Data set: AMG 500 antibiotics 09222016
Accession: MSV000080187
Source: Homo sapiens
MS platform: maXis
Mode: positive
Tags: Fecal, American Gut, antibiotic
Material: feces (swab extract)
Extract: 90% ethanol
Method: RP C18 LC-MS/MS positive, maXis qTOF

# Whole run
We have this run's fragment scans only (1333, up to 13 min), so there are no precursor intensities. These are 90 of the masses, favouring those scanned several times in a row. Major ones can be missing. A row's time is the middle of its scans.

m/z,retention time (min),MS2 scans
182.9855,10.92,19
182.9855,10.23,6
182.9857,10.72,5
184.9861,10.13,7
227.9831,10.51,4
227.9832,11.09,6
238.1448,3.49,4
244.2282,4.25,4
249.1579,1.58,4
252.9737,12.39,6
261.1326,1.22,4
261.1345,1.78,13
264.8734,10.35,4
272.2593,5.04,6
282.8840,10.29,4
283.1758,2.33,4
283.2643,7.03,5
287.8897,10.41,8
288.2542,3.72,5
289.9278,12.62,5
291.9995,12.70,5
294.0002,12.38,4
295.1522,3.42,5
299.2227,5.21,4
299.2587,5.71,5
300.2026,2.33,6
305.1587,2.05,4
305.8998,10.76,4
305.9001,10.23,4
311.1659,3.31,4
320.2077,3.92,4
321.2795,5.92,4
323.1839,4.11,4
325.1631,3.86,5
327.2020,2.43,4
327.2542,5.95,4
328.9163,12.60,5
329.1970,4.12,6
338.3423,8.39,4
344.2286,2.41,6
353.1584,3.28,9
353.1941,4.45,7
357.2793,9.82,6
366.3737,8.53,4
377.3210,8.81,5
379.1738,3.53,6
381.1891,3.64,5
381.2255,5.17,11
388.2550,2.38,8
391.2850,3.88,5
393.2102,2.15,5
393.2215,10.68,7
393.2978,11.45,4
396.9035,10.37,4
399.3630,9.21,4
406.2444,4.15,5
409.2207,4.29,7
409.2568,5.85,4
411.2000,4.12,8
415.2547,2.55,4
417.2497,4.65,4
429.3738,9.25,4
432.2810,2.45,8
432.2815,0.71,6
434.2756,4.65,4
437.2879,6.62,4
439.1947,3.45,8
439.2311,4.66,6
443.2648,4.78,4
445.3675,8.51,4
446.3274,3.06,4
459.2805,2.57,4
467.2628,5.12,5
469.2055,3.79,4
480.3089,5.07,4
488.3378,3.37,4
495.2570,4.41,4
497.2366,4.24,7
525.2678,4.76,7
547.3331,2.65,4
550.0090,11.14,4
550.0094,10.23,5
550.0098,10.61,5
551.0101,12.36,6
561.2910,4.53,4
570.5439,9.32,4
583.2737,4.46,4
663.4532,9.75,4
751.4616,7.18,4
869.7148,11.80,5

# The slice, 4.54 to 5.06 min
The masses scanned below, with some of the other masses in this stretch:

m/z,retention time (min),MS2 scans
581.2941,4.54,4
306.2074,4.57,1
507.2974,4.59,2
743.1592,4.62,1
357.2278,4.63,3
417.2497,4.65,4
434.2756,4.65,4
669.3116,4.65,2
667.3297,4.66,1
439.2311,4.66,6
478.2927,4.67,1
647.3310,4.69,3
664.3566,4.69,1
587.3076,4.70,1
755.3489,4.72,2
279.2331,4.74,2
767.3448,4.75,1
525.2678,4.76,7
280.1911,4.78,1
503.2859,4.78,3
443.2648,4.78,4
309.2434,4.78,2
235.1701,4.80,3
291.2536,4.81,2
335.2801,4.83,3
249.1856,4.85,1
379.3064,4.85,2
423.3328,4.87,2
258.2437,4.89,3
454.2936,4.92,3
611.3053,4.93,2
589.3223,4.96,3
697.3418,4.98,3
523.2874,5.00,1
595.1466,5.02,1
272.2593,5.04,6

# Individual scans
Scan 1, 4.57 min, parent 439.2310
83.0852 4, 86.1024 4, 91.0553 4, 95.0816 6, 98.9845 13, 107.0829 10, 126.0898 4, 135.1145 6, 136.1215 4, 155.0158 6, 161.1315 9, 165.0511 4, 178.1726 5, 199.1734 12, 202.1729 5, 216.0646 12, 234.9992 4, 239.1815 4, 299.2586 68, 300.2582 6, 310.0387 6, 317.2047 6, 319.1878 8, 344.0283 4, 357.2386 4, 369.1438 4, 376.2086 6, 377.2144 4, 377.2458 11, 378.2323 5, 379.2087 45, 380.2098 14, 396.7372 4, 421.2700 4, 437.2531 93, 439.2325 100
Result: Tentative composition C21H36NaO8+.

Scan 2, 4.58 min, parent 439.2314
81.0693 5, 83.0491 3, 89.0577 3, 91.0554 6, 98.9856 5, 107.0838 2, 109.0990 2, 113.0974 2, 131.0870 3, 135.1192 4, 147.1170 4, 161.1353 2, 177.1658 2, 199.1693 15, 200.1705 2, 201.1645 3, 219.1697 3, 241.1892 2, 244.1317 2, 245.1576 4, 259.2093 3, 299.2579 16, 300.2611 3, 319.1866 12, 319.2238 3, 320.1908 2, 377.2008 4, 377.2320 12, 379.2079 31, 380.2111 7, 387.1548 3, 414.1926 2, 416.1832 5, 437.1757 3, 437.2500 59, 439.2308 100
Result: C21H36NaO8+; most likely C21H36O8 as [M+Na]+. No structure assigned. Likely class: Carboxylic acids and derivatives. A better scan would help confirm this.
Peak formulas, by exact mass:
  81.0693 = C6H9+
  83.0491 = C5H7O+
  147.1170 = C11H15+
  199.1693 = C12H23O2+
  201.1645 = C15H21+
  299.2579 = C18H35O3+
  319.1866 = C17H28NaO4+
  319.2238 = C18H32NaO3+
  377.2320 = C20H34NaO5+
  379.2079 = C19H32NaO6+
  439.2308 = C21H36NaO8+ precursor

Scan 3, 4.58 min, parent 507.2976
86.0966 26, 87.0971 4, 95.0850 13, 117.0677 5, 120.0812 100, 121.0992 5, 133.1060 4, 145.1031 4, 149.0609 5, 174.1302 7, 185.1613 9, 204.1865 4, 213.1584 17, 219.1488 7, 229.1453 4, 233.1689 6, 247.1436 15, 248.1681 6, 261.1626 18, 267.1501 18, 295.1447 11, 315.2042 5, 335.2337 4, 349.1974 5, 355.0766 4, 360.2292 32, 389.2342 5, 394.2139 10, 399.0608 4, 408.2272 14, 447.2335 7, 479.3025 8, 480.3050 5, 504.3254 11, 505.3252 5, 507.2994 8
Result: C29H39N4O4+; most likely C29H38N4O4 as [M+H]+. No structure assigned. Likely class: Carboxylic acids and derivatives.
Peak formulas, by exact mass:
  86.0966 = C5H12N+
  95.0850 = C7H11+
  120.0812 = C8H10N+
  219.1488 = C13H19N2O+
  247.1436 = C14H19N2O2+
  267.1501 = C17H19N2O+
  295.1447 = C18H19N2O2+
  315.2042 = C14H27N4O4+
  360.2292 = C20H30N3O3+
  389.2342 = C24H29N4O+
  394.2139 = C23H28N3O3+
  408.2272 = C24H30N3O3+
  479.3025 = C28H39N4O3+
  507.2994 = C29H39N4O4+ precursor

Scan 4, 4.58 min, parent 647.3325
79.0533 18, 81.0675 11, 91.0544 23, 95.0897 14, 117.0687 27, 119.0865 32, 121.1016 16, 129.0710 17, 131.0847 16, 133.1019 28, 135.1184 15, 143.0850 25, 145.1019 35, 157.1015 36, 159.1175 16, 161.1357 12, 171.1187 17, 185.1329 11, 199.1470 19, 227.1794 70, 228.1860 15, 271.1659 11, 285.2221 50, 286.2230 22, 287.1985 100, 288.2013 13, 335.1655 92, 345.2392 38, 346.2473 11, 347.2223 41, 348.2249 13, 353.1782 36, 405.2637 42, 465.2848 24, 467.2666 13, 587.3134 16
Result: Mass differences fit C6H12O6 to 467.2666. Small ions: 159.1175 C12H15+, 157.1015 C12H13+, 145.1019 C11H13+, 143.0850 C11H11+, 133.1019 C10H13+, 121.1016 C9H13+, 91.0544 C7H7+. Often a marker: 91.0544 (benzyl or tropylium); isomers are possible.

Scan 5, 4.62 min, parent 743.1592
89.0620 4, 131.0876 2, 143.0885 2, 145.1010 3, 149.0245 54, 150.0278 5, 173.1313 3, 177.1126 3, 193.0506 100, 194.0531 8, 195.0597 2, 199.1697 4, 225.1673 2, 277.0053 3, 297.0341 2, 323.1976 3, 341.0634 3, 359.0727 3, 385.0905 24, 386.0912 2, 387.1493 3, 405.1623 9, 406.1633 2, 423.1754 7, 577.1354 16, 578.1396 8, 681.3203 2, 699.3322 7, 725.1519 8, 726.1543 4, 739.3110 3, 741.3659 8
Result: C38H31O16+; most likely C38H30O16 as [M+H]+. No structure assigned.
Peak formulas, by exact mass:
  193.0506 = C10H9O4+
  385.0905 = C20H17O8+
  423.1754 = C32H23O+
  577.1354 = C30H25O12+
  725.1519 = C38H29O15+
Chance of each structure for C38H30O16 [M+H]+:
  O=C(O)c1ccc(C(=O)OCCOC(=O)c2ccc(C(=O)OCCOC(=O)c3ccc(C(=O)OCCOC(=O)c4ccc(C(=O)O)cc4)cc3)cc2)cc1 (36%)
  O=C(O)c1ccccc1C(=O)OCCOC(=O)c1ccccc1C(=O)OCCOC(=O)c1ccccc1C(=O)OCCOC(=O)c1ccccc1C(=O)O (in silico) (7%)
  other (57%)

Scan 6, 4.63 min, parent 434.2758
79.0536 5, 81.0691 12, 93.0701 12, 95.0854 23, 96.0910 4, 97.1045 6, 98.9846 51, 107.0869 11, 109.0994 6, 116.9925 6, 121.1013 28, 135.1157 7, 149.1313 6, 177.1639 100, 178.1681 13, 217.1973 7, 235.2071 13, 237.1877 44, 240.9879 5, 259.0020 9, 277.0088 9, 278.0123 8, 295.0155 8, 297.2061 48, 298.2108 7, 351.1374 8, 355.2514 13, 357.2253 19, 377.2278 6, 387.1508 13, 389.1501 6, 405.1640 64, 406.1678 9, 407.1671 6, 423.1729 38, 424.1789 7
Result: Elutes with scan 2, and the two masses fit one molecule, C21H36O8, as [M+Na]+ there and [M+NH4]+ here. The ion is then C21H40NO8+.

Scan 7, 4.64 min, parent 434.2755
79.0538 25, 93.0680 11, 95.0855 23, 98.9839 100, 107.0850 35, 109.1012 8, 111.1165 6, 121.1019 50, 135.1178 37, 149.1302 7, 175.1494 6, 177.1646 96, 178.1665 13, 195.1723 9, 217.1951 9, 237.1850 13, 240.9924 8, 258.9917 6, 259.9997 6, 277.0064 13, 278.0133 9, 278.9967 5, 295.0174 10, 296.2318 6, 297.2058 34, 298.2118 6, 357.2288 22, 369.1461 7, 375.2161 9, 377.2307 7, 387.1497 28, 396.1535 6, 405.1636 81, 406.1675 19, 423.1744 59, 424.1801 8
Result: Appears at about the same time as scan 2, and the two masses fit one molecule, C21H36O8, as [M+Na]+ there and [M+NH4]+ here. The ion is then C21H40NO8+.
Peak formulas, by exact mass:
  79.0538 = C6H7+
  95.0855 = C7H11+
  107.0850 = C8H11+
  109.1012 = C8H13+
  111.1165 = C8H15+
  121.1019 = C9H13+
  135.1178 = C10H15+
  177.1646 = C13H21+
  217.1951 = C16H25+
  237.1850 = C15H25O2+
  297.2058 = C17H29O4+
  357.2288 = C19H33O6+

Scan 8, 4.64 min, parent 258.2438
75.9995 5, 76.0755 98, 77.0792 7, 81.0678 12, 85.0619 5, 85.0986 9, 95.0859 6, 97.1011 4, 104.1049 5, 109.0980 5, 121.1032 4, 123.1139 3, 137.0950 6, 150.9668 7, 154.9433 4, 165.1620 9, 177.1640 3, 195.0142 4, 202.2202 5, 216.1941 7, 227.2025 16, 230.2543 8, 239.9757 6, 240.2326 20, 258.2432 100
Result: C15H32NO2+; most likely C15H31NO2 as [M+H]+. No structure assigned. A better scan would help confirm this.
Peak formulas, by exact mass:
  76.0755 = C3H10NO+
  95.0859 = C7H11+
  240.2326 = C15H30NO+
  258.2432 = C15H32NO2+ precursor
Chance of each structure for C15H31NO2 [M+H]+:
  Lauric isopropanolamide, CCCCCCCCCCCC(=O)NCC(C)O (20%)
  other (80%)

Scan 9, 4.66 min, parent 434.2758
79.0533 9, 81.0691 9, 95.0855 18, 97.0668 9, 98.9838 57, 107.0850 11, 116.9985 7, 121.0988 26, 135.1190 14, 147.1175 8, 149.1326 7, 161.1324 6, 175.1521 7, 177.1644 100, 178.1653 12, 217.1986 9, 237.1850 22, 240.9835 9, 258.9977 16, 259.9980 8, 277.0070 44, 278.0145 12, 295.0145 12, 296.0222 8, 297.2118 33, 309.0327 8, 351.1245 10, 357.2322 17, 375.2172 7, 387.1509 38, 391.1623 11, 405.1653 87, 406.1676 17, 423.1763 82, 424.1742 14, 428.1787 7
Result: Appears at about the same time as scan 2, and the two masses fit one molecule, C21H36O8, as [M+Na]+ there and [M+NH4]+ here. The ion is then C21H40NO8+.

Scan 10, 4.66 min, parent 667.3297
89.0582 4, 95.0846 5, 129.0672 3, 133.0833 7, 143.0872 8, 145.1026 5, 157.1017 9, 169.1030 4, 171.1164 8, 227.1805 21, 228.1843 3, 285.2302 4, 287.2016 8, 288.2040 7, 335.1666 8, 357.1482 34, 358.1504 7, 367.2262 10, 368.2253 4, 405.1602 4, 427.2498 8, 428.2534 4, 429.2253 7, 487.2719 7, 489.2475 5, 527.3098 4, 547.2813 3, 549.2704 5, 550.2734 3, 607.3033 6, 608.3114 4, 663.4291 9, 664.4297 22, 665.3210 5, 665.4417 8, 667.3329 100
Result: Small ions: 171.1164 C13H15+, 157.1017 C12H13+.

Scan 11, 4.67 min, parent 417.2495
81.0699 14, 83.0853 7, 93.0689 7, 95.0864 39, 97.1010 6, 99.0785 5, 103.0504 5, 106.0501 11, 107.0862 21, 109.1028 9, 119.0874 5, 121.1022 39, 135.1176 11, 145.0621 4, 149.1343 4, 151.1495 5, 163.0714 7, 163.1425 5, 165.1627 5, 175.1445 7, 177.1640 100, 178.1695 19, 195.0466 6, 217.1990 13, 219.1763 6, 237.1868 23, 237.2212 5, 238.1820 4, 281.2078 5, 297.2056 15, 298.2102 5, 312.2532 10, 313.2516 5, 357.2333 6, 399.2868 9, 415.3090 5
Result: Appears at about the same time as scan 2, and the two masses fit one molecule, C21H36O8, as [M+Na]+ there and [M+H]+ here. That would make the ion C21H37O8+.
Peak formulas, by exact mass:
  81.0699 = C6H9+
  83.0853 = C6H11+
  95.0864 = C7H11+
  97.1010 = C7H13+
  107.0862 = C8H11+
  121.1022 = C9H13+
  135.1176 = C10H15+
  177.1640 = C13H21+
  237.2212 = C16H29O+
  297.2056 = C17H29O4+

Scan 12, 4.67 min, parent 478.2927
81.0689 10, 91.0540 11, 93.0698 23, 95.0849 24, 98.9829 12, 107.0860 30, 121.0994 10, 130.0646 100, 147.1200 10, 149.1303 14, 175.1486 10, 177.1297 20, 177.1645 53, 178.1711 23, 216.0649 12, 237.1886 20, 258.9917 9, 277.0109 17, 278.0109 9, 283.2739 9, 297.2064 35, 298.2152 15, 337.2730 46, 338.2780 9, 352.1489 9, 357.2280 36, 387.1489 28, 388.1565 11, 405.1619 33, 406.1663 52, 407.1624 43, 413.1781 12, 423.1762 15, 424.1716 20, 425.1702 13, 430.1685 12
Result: LPE 18:2, C23H44NO7P, [M+H]+; lysophosphatidylethanolamine by its class-specific fragments.
Peak formulas, by exact mass:
  91.0540 = C7H7+
  93.0698 = C7H9+
  95.0849 = C7H11+
  107.0860 = C8H11+
  130.0646 = C9H8N+
  175.1486 = C13H19+
  177.1645 = C13H21+
  216.0649 = C12H10NO3+
  297.2064 = C17H29O4+
  337.2730 = C21H37O3+

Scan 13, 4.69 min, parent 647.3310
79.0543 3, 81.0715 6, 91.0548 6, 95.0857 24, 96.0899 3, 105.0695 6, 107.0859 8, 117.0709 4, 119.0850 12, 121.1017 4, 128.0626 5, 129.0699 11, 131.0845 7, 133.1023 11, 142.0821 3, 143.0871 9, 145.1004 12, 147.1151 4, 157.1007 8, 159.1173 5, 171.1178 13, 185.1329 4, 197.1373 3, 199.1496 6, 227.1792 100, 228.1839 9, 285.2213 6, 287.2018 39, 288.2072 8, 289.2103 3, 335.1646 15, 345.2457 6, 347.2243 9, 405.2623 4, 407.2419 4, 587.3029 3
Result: Tentative composition C31H51O14+. Another ion of the same compound would help confirm this.
Peak formulas, by exact mass:
  91.0548 = C7H7+
  95.0857 = C7H11+
  105.0695 = C8H9+
  107.0859 = C8H11+
  119.0850 = C9H11+
  129.0699 = C10H9+
  145.1004 = C11H13+
  157.1007 = C12H13+
  159.1173 = C12H15+
  171.1178 = C13H15+
  227.1792 = C17H23+
  285.2213 = C20H29O+
  287.2018 = C19H27O2+
  335.1646 = C22H23O3+

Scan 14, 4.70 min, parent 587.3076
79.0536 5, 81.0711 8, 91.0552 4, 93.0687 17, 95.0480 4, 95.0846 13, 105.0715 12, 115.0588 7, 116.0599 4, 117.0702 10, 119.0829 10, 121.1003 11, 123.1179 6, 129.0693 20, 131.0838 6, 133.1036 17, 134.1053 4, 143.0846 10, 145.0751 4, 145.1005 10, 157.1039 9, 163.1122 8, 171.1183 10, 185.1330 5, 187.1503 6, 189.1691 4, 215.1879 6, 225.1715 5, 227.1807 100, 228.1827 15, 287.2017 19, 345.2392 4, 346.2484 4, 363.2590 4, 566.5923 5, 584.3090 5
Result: Ion formula C29H47O12+; adduct and structure open.
Peak formulas, by exact mass:
  79.0536 = C6H7+
  95.0846 = C7H11+
  117.0702 = C9H9+
  121.1003 = C9H13+
  123.1179 = C9H15+
  129.0693 = C10H9+
  145.1005 = C11H13+
  163.1122 = C11H15O+
  185.1330 = C14H17+
  227.1807 = C17H23+
  287.2017 = C19H27O2+

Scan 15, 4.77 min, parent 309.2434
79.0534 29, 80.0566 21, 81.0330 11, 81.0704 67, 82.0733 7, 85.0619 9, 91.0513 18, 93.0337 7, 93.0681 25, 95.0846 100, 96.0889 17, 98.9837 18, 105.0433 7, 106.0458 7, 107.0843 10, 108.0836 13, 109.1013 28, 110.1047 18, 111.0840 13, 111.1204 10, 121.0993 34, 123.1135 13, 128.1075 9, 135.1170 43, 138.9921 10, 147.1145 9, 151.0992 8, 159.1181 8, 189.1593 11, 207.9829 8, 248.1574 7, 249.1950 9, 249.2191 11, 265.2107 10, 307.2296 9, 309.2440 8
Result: Ion formula C19H33O3+; adduct and structure open.
Peak formulas, by exact mass:
  79.0534 = C6H7+
  81.0330 = C5H5O+
  81.0704 = C6H9+
  93.0337 = C6H5O+
  95.0846 = C7H11+
  109.1013 = C8H13+
  135.1170 = C10H15+
  309.2440 = C19H33O3+ precursor

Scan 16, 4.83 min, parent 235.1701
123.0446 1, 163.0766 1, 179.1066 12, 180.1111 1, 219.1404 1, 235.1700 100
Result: [M+H]+ of C15H22O2: 3,5-Ditert-butyl-4-hydroxybenzaldehyde, CC(C)(C)c1cc(C=O)cc(C(C)(C)C)c1O.
Peak formulas, by exact mass:
  123.0446 = C7H7O2+
  179.1066 = C11H15O2+ (*c1cc(C=O)cc(C(C)(C)C)c1O)
  235.1700 = C15H23O2+ precursor
Chance of each structure for C15H22O2 [M+H]+:
  3,5-Ditert-butyl-4-hydroxybenzaldehyde, CC(C)(C)c1cc(C=O)cc(C(C)(C)C)c1O (91%)
  3,5-Di-tert-butylsalicylaldehyde, CC(C)(C)c1cc(C=O)c(O)c(C(C)(C)C)c1 (5%)
  other (4%)

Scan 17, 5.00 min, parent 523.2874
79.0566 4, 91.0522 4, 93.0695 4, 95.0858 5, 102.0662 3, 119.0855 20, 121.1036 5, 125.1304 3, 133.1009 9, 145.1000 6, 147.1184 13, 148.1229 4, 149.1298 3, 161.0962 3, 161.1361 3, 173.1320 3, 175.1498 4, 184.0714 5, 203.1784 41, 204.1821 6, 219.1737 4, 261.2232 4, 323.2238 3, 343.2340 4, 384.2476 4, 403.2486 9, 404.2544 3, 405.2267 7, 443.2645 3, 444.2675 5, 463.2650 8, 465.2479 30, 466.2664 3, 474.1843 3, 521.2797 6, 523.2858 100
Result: Mass differences fit C2H4O2 to 463.2650. Small ions: 173.1320 C13H17+, 133.1009 C10H13+, 119.0855 C9H11+, 102.0662 C3H8N3O+, 95.0858 C7H11+, 93.0695 C7H9+.

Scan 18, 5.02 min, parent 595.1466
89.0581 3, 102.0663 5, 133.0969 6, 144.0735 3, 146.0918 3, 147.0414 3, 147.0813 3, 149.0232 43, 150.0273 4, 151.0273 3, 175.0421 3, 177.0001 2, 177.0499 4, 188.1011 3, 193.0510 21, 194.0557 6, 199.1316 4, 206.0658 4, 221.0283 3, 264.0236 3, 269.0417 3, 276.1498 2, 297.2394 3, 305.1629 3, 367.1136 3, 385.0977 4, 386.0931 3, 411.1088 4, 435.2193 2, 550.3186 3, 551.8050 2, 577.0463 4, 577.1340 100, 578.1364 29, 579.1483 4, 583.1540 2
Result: Tentative composition C30H27O13+.
Peak formulas, by exact mass:
  149.0232 = C8H5O3+
  577.1340 = C30H25O12+

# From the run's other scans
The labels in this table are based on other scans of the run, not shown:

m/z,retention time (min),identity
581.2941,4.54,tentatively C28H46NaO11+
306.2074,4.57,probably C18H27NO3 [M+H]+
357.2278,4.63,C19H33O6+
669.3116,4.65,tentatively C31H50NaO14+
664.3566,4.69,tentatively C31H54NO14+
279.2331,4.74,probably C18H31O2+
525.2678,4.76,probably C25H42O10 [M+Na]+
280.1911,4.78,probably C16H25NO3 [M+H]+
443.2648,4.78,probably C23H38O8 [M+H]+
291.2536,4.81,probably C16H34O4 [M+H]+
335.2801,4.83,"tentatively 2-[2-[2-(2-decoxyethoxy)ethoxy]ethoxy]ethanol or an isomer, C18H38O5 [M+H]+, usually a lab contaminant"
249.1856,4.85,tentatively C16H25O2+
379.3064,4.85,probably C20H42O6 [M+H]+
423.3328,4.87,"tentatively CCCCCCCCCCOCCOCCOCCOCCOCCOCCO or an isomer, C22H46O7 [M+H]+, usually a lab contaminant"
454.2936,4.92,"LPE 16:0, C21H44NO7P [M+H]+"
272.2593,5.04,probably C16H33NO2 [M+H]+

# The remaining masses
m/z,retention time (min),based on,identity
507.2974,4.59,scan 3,probably C29H38N4O4 [M+H]+
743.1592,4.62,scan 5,probably C38H30O16 [M+H]+
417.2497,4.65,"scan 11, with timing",probably [M+H]+ of the molecule that gives 434.2756 (C21H36O8)
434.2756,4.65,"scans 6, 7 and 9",probably C21H36O8 [M+NH4]+
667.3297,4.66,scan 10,no label
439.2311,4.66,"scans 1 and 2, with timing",probably [M+Na]+ of the molecule that gives 434.2756 (C21H36O8)
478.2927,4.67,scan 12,"LPE 18:2, C23H44NO7P [M+H]+"
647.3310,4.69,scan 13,tentatively C31H51O14+
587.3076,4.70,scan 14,C29H47O12+
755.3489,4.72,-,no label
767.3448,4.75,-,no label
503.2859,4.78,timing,probably [M+H]+ of the molecule that gives 525.2678 (C25H42O10)
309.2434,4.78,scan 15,C19H33O3+
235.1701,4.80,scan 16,"3,5-Ditert-butyl-4-hydroxybenzaldehyde, C15H22O2 [M+H]+, usually a lab contaminant"
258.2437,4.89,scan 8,probably C15H31NO2 [M+H]+
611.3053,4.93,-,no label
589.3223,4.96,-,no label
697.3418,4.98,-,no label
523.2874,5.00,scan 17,no label
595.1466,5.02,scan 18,tentatively C30H27O13+

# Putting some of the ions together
- At 4.65 min, 3 masses probably come from one molecule, C21H36O8: 434.2756 [M+NH4]+, 417.2497 [M+H]+ and 439.2311 [M+Na]+.
- At 4.76 min, 2 masses probably come from one molecule, C25H42O10: 525.2678 [M+Na]+ and 503.2859 [M+H]+.